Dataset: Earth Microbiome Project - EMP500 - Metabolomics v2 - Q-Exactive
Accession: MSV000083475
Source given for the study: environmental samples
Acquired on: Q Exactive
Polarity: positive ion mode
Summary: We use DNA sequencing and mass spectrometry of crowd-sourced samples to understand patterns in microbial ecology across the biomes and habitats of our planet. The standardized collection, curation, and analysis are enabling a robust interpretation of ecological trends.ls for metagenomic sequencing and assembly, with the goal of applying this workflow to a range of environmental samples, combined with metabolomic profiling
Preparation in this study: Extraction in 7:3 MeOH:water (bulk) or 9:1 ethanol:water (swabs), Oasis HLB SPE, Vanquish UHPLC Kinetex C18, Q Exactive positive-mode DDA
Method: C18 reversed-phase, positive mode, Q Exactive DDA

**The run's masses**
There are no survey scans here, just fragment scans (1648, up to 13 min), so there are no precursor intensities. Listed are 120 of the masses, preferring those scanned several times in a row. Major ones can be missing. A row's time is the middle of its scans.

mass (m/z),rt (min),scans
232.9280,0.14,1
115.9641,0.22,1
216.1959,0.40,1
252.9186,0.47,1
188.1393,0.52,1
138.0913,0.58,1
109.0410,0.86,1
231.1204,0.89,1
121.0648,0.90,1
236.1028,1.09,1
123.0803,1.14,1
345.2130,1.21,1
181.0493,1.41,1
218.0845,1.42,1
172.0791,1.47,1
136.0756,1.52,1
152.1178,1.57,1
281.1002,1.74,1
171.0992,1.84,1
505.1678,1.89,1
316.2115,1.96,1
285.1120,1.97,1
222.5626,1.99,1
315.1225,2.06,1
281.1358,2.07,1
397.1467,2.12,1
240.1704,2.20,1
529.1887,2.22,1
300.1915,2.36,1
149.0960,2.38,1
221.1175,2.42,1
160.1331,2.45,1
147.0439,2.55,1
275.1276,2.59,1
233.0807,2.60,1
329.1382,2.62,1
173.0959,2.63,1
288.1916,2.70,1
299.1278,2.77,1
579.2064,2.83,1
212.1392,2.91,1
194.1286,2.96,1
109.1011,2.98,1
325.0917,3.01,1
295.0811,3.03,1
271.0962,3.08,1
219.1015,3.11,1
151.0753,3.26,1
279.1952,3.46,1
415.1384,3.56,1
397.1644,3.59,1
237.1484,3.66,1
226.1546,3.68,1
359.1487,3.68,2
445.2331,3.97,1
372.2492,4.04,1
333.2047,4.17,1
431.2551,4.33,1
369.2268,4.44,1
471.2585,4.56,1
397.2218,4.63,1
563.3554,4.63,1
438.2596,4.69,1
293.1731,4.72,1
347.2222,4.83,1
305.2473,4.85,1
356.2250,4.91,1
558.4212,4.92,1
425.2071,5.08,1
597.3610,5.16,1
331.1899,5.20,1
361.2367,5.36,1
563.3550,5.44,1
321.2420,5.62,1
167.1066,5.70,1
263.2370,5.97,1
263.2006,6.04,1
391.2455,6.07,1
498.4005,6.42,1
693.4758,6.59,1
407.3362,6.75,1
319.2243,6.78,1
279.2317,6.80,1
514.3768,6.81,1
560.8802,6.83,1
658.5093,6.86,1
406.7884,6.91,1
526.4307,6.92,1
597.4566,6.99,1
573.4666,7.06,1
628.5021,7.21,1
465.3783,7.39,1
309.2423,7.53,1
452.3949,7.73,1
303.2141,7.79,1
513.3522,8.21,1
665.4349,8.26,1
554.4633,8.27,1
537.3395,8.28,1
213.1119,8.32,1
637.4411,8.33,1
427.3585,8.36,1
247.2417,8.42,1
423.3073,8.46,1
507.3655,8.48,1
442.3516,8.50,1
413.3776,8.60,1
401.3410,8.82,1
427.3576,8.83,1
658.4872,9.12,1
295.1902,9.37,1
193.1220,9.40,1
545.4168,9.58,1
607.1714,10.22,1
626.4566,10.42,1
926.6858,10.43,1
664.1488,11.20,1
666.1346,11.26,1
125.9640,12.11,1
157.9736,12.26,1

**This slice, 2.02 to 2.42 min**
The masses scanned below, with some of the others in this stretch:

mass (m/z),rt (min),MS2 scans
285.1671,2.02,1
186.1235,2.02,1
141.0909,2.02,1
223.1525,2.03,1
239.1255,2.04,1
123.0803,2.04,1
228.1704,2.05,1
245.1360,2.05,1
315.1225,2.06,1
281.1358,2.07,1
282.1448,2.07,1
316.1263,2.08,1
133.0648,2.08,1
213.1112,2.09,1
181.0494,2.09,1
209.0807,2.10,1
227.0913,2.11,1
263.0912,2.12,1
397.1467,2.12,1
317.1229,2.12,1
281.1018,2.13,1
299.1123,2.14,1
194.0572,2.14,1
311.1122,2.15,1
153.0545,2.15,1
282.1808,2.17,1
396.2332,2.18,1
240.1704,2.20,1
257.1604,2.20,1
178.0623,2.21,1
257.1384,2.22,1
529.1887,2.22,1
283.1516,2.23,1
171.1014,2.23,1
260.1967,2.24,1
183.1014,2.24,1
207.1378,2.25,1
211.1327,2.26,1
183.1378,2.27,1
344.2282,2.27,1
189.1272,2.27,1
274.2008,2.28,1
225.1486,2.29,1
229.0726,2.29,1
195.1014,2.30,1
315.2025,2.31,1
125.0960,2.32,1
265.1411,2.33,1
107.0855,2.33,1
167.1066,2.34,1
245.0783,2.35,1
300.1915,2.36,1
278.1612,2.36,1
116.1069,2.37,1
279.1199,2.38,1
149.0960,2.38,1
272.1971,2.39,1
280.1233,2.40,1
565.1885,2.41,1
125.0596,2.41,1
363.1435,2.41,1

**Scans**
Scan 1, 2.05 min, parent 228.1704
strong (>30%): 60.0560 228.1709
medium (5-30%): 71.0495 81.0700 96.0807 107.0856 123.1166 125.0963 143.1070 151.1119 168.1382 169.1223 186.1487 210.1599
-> Best ion formula, uncertain: C11H22N3O2+. Estimated probability 0.62.
Peak formulas, by exact mass:
71.0495: C4H7O+ (C7H15N3O lost)
81.0700: C6H9+ (C5H13N3O2 lost)
96.0807: C6H10N+ (C5H12N2O2 lost)
107.0856: C8H11+ (C3H11N3O2 lost)
123.1166: C9H15+ (C2H7N3O2 lost)
125.0963: C8H13O+ (C3H9N3O lost)
143.1070: C8H15O2+ (C3H7N3 lost)
151.1119: C10H15O+ (CH7N3O lost)
168.1382: C10H18NO+ (CH4N2O lost)
169.1223: C10H17O2+ (CH5N3 lost)
186.1487: C10H20NO2+ (CH2N2 lost)
210.1599: C11H20N3O+ (H2O lost)
228.1709: precursor

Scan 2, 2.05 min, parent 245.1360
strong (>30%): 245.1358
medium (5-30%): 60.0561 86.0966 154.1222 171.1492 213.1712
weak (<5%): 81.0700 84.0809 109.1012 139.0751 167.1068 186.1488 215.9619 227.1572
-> By mass alone: 171.1492 C9H19N2O+, 154.1222 C9H16NO+, 109.1012 C8H13+, 86.0966 C5H12N+, 84.0809 C5H10N+, 81.0700 C6H9+. Possible markers: 86.0966 (leucine or isoleucine immonium), 84.0809 (lysine or pipecolate immonium).

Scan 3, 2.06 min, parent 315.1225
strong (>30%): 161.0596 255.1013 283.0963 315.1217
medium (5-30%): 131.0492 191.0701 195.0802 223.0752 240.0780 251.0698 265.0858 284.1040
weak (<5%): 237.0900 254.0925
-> Composition C18H19O5+; not identified further. Estimated probability 1.00.
Peak formulas, by exact mass:
131.0492: C9H7O+ (C9H12O4 lost)
161.0596: C10H9O2+ (C8H10O3 lost)
191.0701: C11H11O3+ (C7H8O2 lost)
195.0802: C14H11O+ (C4H8O4 lost)
223.0752: C15H11O2+ (C3H8O3 lost)
251.0698: C16H11O3+
255.1013: C16H15O3+ (C2H4O2 lost)
265.0858: C17H13O3+
283.0963: C17H15O4+ (CH4O lost)
315.1217: precursor

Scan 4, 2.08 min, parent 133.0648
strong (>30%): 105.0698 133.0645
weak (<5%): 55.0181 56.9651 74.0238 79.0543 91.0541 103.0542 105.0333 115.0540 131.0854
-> Composition C9H9O+; not identified further. Estimated probability 1.00.
Peak formulas, by exact mass:
79.0543: C6H7+ (C3H2O lost)
91.0541: C7H7+ (C2H2O lost)
103.0542: C8H7+ (CH2O lost)
105.0698: C8H9+ (CO lost)
133.0645: precursor

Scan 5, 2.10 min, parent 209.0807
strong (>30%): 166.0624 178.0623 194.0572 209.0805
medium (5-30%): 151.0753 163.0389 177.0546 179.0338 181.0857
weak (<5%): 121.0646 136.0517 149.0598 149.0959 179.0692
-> Composition C11H13O4+; not identified further. Estimated probability 0.99.
Peak formulas, by exact mass:
121.0646: C8H9O+ (C3H4O3 lost)
149.0598: C9H9O2+ (C2H4O2 lost)
151.0753: C9H11O2+ (C2H2O2 lost)
163.0389: C9H7O3+ (C2H6O lost)
166.0624: C9H10O3+•
177.0546: C10H9O3+ (CH4O lost)
178.0623: C10H10O3+•
179.0338: C9H7O4+ (C2H6 lost)
181.0857: C10H13O3+ (CO lost)
194.0572: C10H10O4+•
209.0805: precursor

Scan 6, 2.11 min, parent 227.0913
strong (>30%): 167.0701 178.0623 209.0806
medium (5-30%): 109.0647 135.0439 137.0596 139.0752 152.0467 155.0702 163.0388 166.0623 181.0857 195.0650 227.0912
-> Likely formula C11H14O5 ([M+H]+, ion C11H15O5+). Estimated probability 0.82.
Peak formulas, by exact mass:
109.0647: C7H9O+ (C4H6O4 lost)
135.0439: C8H7O2+ (C3H8O3 lost)
137.0596: C8H9O2+ (C3H6O3 lost)
139.0752: C8H11O2+ (C3H4O3 lost)
155.0702: C8H11O3+ (C3H4O2 lost)
163.0388: C9H7O3+
166.0623: C9H10O3+•
167.0701: C9H11O3+ (C2H4O2 lost)
178.0623: C10H10O3+•
181.0857: C10H13O3+ (CH2O2 lost)
195.0650: C10H11O4+ (CH4O lost)
209.0806: C11H13O4+ (H2O lost)
227.0912: precursor

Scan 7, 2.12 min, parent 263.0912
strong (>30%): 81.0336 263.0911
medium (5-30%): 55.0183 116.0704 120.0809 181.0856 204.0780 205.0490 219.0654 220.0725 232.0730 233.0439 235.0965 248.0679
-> Composition C14H15O5+; not identified further. Estimated probability 0.99.
Peak formulas, by exact mass:
55.0183: C3H3O+
81.0336: C5H5O+ (C9H10O4 lost)
181.0856: C10H13O3+ (C4H2O2 lost)
204.0780: C12H12O3+•
205.0490: C11H9O4+ (C3H6O lost)
219.0654: C12H11O4+ (C2H4O lost)
220.0725: C12H12O4+•
233.0439: C12H9O5+ (C2H6 lost)
235.0965: C13H15O4+ (CO lost)
263.0911: precursor

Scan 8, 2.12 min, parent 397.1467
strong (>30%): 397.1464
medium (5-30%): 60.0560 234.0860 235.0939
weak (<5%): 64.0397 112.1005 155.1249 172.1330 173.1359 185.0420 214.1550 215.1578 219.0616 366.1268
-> Likely formula C17H26O9 ([M+Na]+, ion C17H26NaO9+). Estimated probability 0.98.
Chance of each structure for C17H26O9 [M+Na]+:
Dihydrosyringin, COc1cc(CCCO)cc(OC)c1OC1OC(CO)C(O)C(O)C1O, p=0.10
something else, p=0.90
Peak formulas, by exact mass:
185.0420: C6H10NaO5+
234.0860: C11H15NaO4+•
235.0939: C11H16NaO4+ (C6H10O5 lost)
397.1464: precursor

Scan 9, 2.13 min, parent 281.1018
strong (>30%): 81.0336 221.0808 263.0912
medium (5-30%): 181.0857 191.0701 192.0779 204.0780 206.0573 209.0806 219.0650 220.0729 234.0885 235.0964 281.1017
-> Composition C14H17O6+; not identified further. Estimated probability 0.99.
Peak formulas, by exact mass:
81.0336: C5H5O+
181.0857: C10H13O3+ (C4H4O3 lost)
191.0701: C11H11O3+ (C3H6O3 lost)
192.0779: C11H12O3+•
204.0780: C12H12O3+•
206.0573: C11H10O4+•
209.0806: C11H13O4+ (C3H4O2 lost)
219.0650: C12H11O4+ (C2H6O2 lost)
220.0729: C12H12O4+•
221.0808: C12H13O4+ (C2H4O2 lost)
234.0885: C13H14O4+•
235.0964: C13H15O4+ (CH2O2 lost)
263.0912: C14H15O5+ (H2O lost)
281.1017: precursor

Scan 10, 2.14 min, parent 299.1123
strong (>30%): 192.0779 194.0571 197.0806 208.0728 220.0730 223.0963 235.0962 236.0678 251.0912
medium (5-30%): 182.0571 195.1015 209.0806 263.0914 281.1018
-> Composition C14H19O7+; not identified further. Estimated probability 0.99.
Peak formulas, by exact mass:
182.0571: C9H10O4+•
192.0779: C11H12O3+•
194.0571: C10H10O4+•
195.1015: C11H15O3+ (C3H4O4 lost)
197.0806: C10H13O4+ (C4H6O3 lost)
208.0728: C11H12O4+•
209.0806: C11H13O4+ (C3H6O3 lost)
220.0730: C12H12O4+•
223.0963: C12H15O4+ (C2H4O3 lost)
235.0962: C13H15O4+ (CH2O2 + H2O lost)
236.0678: C12H12O5+•
251.0912: C13H15O5+ (CH4O2 lost)
263.0914: C14H15O5+ (2 H2O lost)
281.1018: C14H17O6+ (H2O lost)

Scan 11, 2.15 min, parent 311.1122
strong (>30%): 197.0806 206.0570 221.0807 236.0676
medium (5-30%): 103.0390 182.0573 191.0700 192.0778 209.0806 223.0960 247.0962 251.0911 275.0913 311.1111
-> Composition C15H19O7+; not identified further. Estimated probability 0.99.
Peak formulas, by exact mass:
103.0390: C4H7O3+
182.0573: C9H10O4+•
191.0700: C11H11O3+ (C4H8O4 lost)
192.0778: C11H12O3+•
197.0806: C10H13O4+ (C5H6O3 lost)
206.0570: C11H10O4+•
209.0806: C11H13O4+ (C4H6O3 lost)
221.0807: C12H13O4+ (C3H6O3 lost)
223.0960: C12H15O4+ (C3H4O3 lost)
236.0676: C12H12O5+•
247.0962: C14H15O4+ (CH2O2 + H2O lost)
251.0911: C13H15O5+ (C2H4O2 lost)
275.0913: C15H15O5+ (2 H2O lost)
311.1111: precursor

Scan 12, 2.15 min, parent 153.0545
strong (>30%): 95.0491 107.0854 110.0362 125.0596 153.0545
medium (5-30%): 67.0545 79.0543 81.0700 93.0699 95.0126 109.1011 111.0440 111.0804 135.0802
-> Composition C8H9O3+; not identified further. Possibly formed in the source. Estimated probability 1.00.
Peak formulas, by exact mass:
67.0545: C5H7+ (C3H2O3 lost)
79.0543: C6H7+ (C2H2O3 lost)
81.0700: C6H9+ (C2O3 lost)
95.0126: C5H3O2+ (C3H6O lost)
95.0491: C6H7O+ (C2H2O2 lost)
110.0362: C6H6O2+•
111.0440: C6H7O2+ (C2H2O lost)
125.0596: C7H9O2+ (CO lost)
153.0545: precursor

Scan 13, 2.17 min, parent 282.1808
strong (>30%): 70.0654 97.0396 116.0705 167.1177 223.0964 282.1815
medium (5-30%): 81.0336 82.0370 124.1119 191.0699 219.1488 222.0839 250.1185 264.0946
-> Best ion formula, uncertain: C14H24N3O3+. Estimated probability 0.81.
Peak formulas, by exact mass:
70.0654: C4H8N+
81.0336: C5H5O+
97.0396: C4H5N2O+ (C10H19NO2 lost)
116.0705: C5H10NO2+ (C9H14N2O lost)
124.1119: C8H14N+ (C6H10N2O3 lost)
167.1177: C9H15N2O+ (C5H9NO2 lost)
219.1488: C13H19N2O+ (CH5NO2 lost)
282.1815: precursor

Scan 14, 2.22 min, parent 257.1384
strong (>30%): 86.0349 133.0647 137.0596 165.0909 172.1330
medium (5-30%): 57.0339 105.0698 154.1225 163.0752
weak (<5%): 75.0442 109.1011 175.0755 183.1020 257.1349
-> Likely formula C13H20O5 ([M+H]+, ion C13H21O5+). Estimated probability 0.99.
Chance of each structure for C13H20O5 [M+H]+:
2-[4-(3-Hydroxypropyl)-2-methoxyphenoxy]-1,3-propanediol, COc1cc(CCCO)ccc1OC(CO)CO, p=0.49
something else, p=0.51
Peak formulas, by exact mass:
57.0339: C3H5O+
105.0698: C8H9+ (C5H12O5 lost)
109.1011: C8H13+ (C5H8O5 lost)
133.0647: C9H9O+
137.0596: C8H9O2+ (C5H12O3 lost)
163.0752: C10H11O2+
165.0909: C10H13O2+ (C3H8O3 lost)
175.0755: C11H11O2+
183.1020: C10H15O3+ (C3H6O2 lost)

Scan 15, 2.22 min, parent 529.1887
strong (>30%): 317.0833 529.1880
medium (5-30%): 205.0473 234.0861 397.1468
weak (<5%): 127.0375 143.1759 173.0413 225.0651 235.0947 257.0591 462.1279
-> Likely formula C22H34O13 ([M+Na]+, ion C22H34NaO13+). Estimated probability 0.91.
Peak formulas, by exact mass:
173.0413: C5H10NaO5+
205.0473: C9H10NaO4+
234.0861: C11H15NaO4+•
235.0947: C11H16NaO4+
317.0833: C11H18NaO9+
397.1468: C17H26NaO9+ (C5H8O4 lost)
529.1880: precursor

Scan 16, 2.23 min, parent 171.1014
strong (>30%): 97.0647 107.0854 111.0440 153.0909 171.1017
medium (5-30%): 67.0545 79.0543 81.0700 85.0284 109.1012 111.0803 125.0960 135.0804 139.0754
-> Likely formula C9H14O3 ([M+H]+, ion C9H15O3+). Estimated probability 0.83.
Chance of each structure for C9H14O3 [M+H]+:
5-(3-oxopentyl)oxolan-2-one, CCC(=O)CCC1CCC(=O)O1, p=0.20
something else, p=0.80
Peak formulas, by exact mass:
67.0545: C5H7+ (C4H8O3 lost)
79.0543: C6H7+ (C3H8O3 lost)
81.0700: C6H9+ (C3H6O3 lost)
85.0284: C4H5O2+ (C5H10O lost)
97.0647: C6H9O+ (C3H6O2 lost)
107.0854: C8H11+ (CH2O2 + H2O lost)
109.1012: C8H13+ (CH2O3 lost)
111.0440: C6H7O2+ (C3H8O lost)
111.0803: C7H11O+ (C2H4O2 lost)
125.0960: C8H13O+ (CH2O2 lost)
135.0804: C9H11O+ (2 H2O lost)
139.0754: C8H11O2+ (CH4O lost)
153.0909: C9H13O2+ (H2O lost)
171.1017: precursor

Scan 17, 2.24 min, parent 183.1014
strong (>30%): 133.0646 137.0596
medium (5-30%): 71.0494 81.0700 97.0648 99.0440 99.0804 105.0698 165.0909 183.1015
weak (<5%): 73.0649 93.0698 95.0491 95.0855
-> Composition C10H15O3+; not identified further. Estimated probability 1.00.
Peak formulas, by exact mass:
71.0494: C4H7O+ (C6H8O2 lost)
73.0649: C4H9O+ (C6H6O2 lost)
81.0700: C6H9+ (C4H6O3 lost)
97.0648: C6H9O+ (C4H6O2 lost)
99.0440: C5H7O2+ (C5H8O lost)
99.0804: C6H11O+ (C4H4O2 lost)
105.0698: C8H9+ (C2H6O3 lost)
133.0646: C9H9O+
137.0596: C8H9O2+ (C2H6O lost)
165.0909: C10H13O2+ (H2O lost)
183.1015: precursor

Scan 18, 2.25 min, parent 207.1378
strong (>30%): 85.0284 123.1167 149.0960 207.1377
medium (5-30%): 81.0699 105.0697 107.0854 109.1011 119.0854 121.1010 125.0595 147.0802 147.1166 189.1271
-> Composition C13H19O2+; not identified further. Estimated probability 0.99.
Peak formulas, by exact mass:
81.0699: C6H9+ (C7H10O2 lost)
85.0284: C4H5O2+ (C9H14 lost)
105.0697: C8H9+ (C5H10O2 lost)
107.0854: C8H11+ (C5H8O2 lost)
109.1011: C8H13+ (C5H6O2 lost)
119.0854: C9H11+ (C4H8O2 lost)
121.1010: C9H13+ (C4H6O2 lost)
123.1167: C9H15+ (C4H4O2 lost)
125.0595: C7H9O2+ (C6H10 lost)
147.0802: C10H11O+ (C3H8O lost)
147.1166: C11H15+ (C2H4O2 lost)
149.0960: C10H13O+ (C3H6O lost)
189.1271: C13H17O+ (H2O lost)
207.1377: precursor

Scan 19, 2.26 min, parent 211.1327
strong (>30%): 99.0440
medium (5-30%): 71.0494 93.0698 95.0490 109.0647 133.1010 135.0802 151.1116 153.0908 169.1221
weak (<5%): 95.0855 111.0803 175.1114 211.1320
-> Composition C12H19O3+; not identified further. Estimated probability 1.00.
Peak formulas, by exact mass:
71.0494: C4H7O+ (C8H12O2 lost)
93.0698: C7H9+ (C5H10O3 lost)
95.0490: C6H7O+ (C6H12O2 lost)
99.0440: C5H7O2+ (C7H12O lost)
109.0647: C7H9O+ (C5H10O2 lost)
133.1010: C10H13+ (C2H6O3 lost)
135.0802: C9H11O+ (C3H8O2 lost)
151.1116: C10H15O+ (C2H4O2 lost)
153.0908: C9H13O2+ (C3H6O lost)
169.1221: C10H17O2+ (C2H2O lost)
211.1320: precursor

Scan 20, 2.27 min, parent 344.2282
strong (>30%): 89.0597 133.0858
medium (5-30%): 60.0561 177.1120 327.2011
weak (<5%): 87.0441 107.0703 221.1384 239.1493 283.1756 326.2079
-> heptaethylene glycol, OCCOCCOCCOCCOCCOCCOCCO; C14H30O8, [M+NH4]+. No standard was run. Estimated probability 0.96. Likely class: Organooxygen compounds.
Chance of each structure for C14H30O8 [M+NH4]+:
heptaethylene glycol, OCCOCCOCCOCCOCCOCCOCCO, p=0.96
something else, p=0.04
Peak formulas, by exact mass:
89.0597: C4H9O2+ (piece *CCOCCO)
133.0858: C6H13O3+ (piece *CCOCCOCCO)
177.1120: C8H17O4+ (piece *CCOCCOCCOCCO)
327.2011: C14H31O8+ (NH3 lost)

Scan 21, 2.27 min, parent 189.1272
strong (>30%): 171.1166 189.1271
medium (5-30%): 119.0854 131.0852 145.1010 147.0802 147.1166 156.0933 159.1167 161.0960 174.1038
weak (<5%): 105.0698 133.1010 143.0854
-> Composition C13H17O+; not identified further. Estimated probability 1.00.
Peak formulas, by exact mass:
105.0698: C8H9+ (C5H8O lost)
119.0854: C9H11+ (C4H6O lost)
131.0852: C10H11+ (C3H6O lost)
133.1010: C10H13+ (C3H4O lost)
143.0854: C11H11+ (C2H6O lost)
145.1010: C11H13+ (C2H4O lost)
147.0802: C10H11O+ (C3H6 lost)
147.1166: C11H15+ (C2H2O lost)
156.0933: C12H12+•
159.1167: C12H15+ (CH2O lost)
161.0960: C11H13O+ (C2H4 lost)
171.1166: C13H15+ (H2O lost)
174.1038: C12H14O+•
189.1271: precursor

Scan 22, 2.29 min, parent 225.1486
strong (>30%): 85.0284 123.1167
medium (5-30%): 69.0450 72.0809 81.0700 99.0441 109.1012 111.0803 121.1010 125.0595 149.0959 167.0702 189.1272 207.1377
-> Composition C13H21O3+; not identified further. Estimated probability 1.00.
Peak formulas, by exact mass:
81.0700: C6H9+ (C7H12O3 lost)
85.0284: C4H5O2+ (C9H16O lost)
99.0441: C5H7O2+ (C8H14O lost)
109.1012: C8H13+ (C5H8O3 lost)
111.0803: C7H11O+ (C6H10O2 lost)
121.1010: C9H13+ (C4H8O3 lost)
123.1167: C9H15+ (C4H6O3 lost)
125.0595: C7H9O2+ (C6H12O lost)
149.0959: C10H13O+ (C3H8O2 lost)
167.0702: C9H11O3+ (C4H10 lost)
189.1272: C13H17O+ (2 H2O lost)
207.1377: C13H19O2+ (H2O lost)

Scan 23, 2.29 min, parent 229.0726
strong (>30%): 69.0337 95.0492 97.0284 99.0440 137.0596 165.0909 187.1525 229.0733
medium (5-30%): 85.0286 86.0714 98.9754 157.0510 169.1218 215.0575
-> By mass alone: 165.0909 C10H13O2+, 157.0510 C8H5N4+, 137.0596 C8H9O2+, 99.0440 C5H7O2+, 97.0284 C5H5O2+, 95.0492 C6H7O+, 85.0286 C4H5O2+, 69.0337 C4H5O+.

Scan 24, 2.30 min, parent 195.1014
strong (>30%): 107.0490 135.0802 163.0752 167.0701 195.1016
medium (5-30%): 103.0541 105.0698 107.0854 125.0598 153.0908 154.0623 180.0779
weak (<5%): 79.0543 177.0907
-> Composition C11H15O3+; not identified further. Estimated probability 1.00.
Peak formulas, by exact mass:
79.0543: C6H7+ (C5H8O3 lost)
103.0541: C8H7+ (C3H8O3 lost)
105.0698: C8H9+ (C3H6O3 lost)
107.0490: C7H7O+ (C4H8O2 lost)
107.0854: C8H11+ (C3H4O3 lost)
125.0598: C7H9O2+ (C4H6O lost)
135.0802: C9H11O+ (C2H4O2 lost)
153.0908: C9H13O2+ (C2H2O lost)
163.0752: C10H11O2+ (CH4O lost)
167.0701: C9H11O3+ (C2H4 lost)
177.0907: C11H13O2+ (H2O lost)
195.1016: precursor

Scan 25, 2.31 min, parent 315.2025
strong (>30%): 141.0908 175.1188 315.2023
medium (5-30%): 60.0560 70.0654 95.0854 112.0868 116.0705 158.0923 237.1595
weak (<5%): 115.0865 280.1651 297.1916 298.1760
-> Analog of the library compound (CCCC=CC(=O)NC(CCCNC(=N)N)C(=O)O); mass difference +44.0262, +C2H4O. That gives C14H26N4O4 ([M+H]+). The scaffold is a hypothesis.
Peak formulas, by exact mass:
70.0654: C4H8N+
112.0868: C5H10N3+
115.0865: C5H11N2O+
116.0705: C5H10NO2+ (C9H17N3O2 lost)
141.0908: C8H13O2+ (C6H14N4O2 lost)
158.0923: C6H12N3O2+ (C8H15NO2 lost)
175.1188: C6H15N4O2+ (C8H12O2 lost)
237.1595: C13H21N2O2+ (CH6N2O2 lost)
297.1916: C14H25N4O3+ (H2O lost)
298.1760: C14H24N3O4+ (NH3 lost)
315.2023: precursor

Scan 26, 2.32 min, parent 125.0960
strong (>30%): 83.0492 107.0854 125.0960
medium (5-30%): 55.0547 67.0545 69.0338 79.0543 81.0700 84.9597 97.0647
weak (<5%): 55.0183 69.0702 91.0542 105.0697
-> Composition C8H13O+; not identified further. Estimated probability 0.99.
Peak formulas, by exact mass:
55.0183: C3H3O+ (C5H10 lost)
55.0547: C4H7+ (C4H6O lost)
67.0545: C5H7+ (C3H6O lost)
69.0338: C4H5O+ (C4H8 lost)
69.0702: C5H9+ (C3H4O lost)
79.0543: C6H7+ (C2H6O lost)
81.0700: C6H9+ (C2H4O lost)
83.0492: C5H7O+ (C3H6 lost)
91.0542: C7H7+
97.0647: C6H9O+ (C2H4 lost)
107.0854: C8H11+ (H2O lost)
125.0960: precursor

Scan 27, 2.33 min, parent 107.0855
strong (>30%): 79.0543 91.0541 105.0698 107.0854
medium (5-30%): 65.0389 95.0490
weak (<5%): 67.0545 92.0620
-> Composition C8H11+; not identified further. Estimated probability 1.00.
Peak formulas, by exact mass:
65.0389: C5H5+ (C3H6 lost)
67.0545: C5H7+ (C3H4 lost)
79.0543: C6H7+ (C2H4 lost)
91.0541: C7H7+ (CH4 lost)
107.0854: precursor

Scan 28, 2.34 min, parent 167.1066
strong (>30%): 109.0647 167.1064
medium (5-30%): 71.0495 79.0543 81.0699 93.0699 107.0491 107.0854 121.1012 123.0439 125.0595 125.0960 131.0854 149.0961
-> Composition C10H15O2+; not identified further. Estimated probability 1.00.
Peak formulas, by exact mass:
71.0495: C4H7O+ (C6H8O lost)
79.0543: C6H7+ (C4H8O2 lost)
81.0699: C6H9+ (C4H6O2 lost)
93.0699: C7H9+ (C3H6O2 lost)
107.0491: C7H7O+ (C3H8O lost)
107.0854: C8H11+ (C2H4O2 lost)
109.0647: C7H9O+ (C3H6O lost)
121.1012: C9H13+ (CH2O2 lost)
123.0439: C7H7O2+ (C3H8 lost)
125.0595: C7H9O2+ (C3H6 lost)
125.0960: C8H13O+ (C2H2O lost)
131.0854: C10H11+ (2 H2O lost)
149.0961: C10H13O+ (H2O lost)
167.1064: precursor

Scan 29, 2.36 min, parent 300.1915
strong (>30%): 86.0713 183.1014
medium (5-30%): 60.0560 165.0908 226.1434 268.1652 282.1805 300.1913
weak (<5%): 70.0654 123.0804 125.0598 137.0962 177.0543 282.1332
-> Best ion formula, uncertain: C14H26N3O4+. Estimated probability 0.51.
Peak formulas, by exact mass:
86.0713: C3H8N3+
165.0908: C10H13O2+ (C4H13N3O2 lost)
183.1014: C10H15O3+ (C4H11N3O lost)
226.1434: C12H20NO3+ (C2H6N2O lost)
268.1652: C13H22N3O3+ (CH4O lost)
282.1805: C14H24N3O3+ (H2O lost)
300.1913: precursor

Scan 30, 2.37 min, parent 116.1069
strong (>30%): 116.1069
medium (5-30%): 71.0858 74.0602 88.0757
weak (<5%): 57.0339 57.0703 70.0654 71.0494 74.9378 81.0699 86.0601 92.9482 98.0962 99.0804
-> Composition C6H14NO+; not identified further. Estimated probability 1.00. Likely class: Fatty Acyls.
Peak formulas, by exact mass:
57.0339: C3H5O+ (C3H9N lost)
57.0703: C4H9+ (C2H5NO lost)
70.0654: C4H8N+ (C2H6O lost)
71.0494: C4H7O+ (C2H7N lost)
71.0858: C5H11+ (CH3NO lost)
74.0602: C3H8NO+ (C3H6 lost)
86.0601: C4H8NO+ (C2H6 lost)
88.0757: C4H10NO+ (C2H4 lost)
99.0804: C6H11O+ (NH3 lost)
116.1069: precursor

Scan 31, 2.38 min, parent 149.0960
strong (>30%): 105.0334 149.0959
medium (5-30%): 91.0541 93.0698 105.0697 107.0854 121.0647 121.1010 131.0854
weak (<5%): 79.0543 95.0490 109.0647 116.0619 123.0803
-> Composition C10H13O+; not identified further. Estimated probability 1.00.
Peak formulas, by exact mass:
91.0541: C7H7+ (C3H6O lost)
93.0698: C7H9+ (C3H4O lost)
95.0490: C6H7O+ (C4H6 lost)
105.0334: C7H5O+ (C3H8 lost)
105.0697: C8H9+ (C2H4O lost)
107.0854: C8H11+ (C2H2O lost)
121.0647: C8H9O+ (C2H4 lost)
121.1010: C9H13+ (CO lost)
131.0854: C10H11+ (H2O lost)
149.0959: precursor

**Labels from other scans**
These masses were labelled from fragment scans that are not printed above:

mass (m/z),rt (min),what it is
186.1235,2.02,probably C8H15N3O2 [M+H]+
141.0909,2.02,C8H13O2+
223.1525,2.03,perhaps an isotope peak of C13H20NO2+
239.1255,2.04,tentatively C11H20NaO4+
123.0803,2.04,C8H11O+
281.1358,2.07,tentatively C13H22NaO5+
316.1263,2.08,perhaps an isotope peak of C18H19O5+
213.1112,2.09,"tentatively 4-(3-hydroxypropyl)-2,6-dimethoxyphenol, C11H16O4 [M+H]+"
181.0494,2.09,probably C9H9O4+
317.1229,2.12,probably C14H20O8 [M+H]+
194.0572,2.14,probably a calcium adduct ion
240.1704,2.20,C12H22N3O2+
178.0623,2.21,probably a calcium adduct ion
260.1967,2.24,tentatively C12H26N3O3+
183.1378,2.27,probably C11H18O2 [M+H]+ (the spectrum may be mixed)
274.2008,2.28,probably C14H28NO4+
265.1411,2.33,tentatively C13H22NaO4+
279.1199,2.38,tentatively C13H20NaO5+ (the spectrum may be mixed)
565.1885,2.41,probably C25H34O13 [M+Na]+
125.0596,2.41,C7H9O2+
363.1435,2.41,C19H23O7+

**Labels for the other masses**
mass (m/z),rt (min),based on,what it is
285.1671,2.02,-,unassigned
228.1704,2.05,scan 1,tentatively C11H22N3O2+
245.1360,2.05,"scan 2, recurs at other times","unassigned (perhaps background, or a peak's tail)"
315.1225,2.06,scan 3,C18H19O5+
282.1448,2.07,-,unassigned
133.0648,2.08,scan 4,C9H9O+
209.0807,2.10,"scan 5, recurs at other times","C11H13O4+ (perhaps background, or a peak's tail)"
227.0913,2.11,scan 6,probably C11H14O5 [M+H]+
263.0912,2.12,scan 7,C14H15O5+
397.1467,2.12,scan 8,probably C17H26O9 [M+Na]+
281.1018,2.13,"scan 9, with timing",probably [M+H-2H2O]+ of the molecule that gives 317.1229 (C14H20O8)
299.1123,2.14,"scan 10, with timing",probably [M+H-H2O]+ of the molecule that gives 317.1229 (C14H20O8)
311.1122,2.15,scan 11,C15H19O7+
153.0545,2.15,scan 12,C8H9O3+
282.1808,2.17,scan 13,tentatively C14H24N3O3+
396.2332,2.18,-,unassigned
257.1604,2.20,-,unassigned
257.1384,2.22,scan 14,probably C13H20O5 [M+H]+
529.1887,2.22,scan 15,probably C22H34O13 [M+Na]+
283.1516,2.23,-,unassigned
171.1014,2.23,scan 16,probably C9H14O3 [M+H]+
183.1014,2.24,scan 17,C10H15O3+
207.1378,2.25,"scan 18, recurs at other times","C13H19O2+ (perhaps background, or a peak's tail)"
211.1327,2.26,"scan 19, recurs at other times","C12H19O3+ (perhaps background, or a peak's tail)"
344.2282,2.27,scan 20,"heptaethylene glycol, C14H30O8 [M+NH4]+, usually a lab contaminant"
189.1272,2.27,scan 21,C13H17O+
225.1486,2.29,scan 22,C13H21O3+
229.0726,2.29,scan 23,unassigned
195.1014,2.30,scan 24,C11H15O3+
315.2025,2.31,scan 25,probably C14H26N4O4 [M+H]+
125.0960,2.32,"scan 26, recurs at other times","C8H13O+ (perhaps background, or a peak's tail)"
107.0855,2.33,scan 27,C8H11+
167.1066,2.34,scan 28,C10H15O2+
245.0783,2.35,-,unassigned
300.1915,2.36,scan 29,tentatively C14H26N3O4+
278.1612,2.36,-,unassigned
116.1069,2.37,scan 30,C6H14NO+
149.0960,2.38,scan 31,C10H13O+
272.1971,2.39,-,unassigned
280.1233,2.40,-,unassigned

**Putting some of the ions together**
- At 2.12 min, 3 masses probably come from one molecule, C14H20O8: 317.1229 [M+H]+, 299.1123 [M+H-H2O]+ and 281.1018 [M+H-2H2O]+.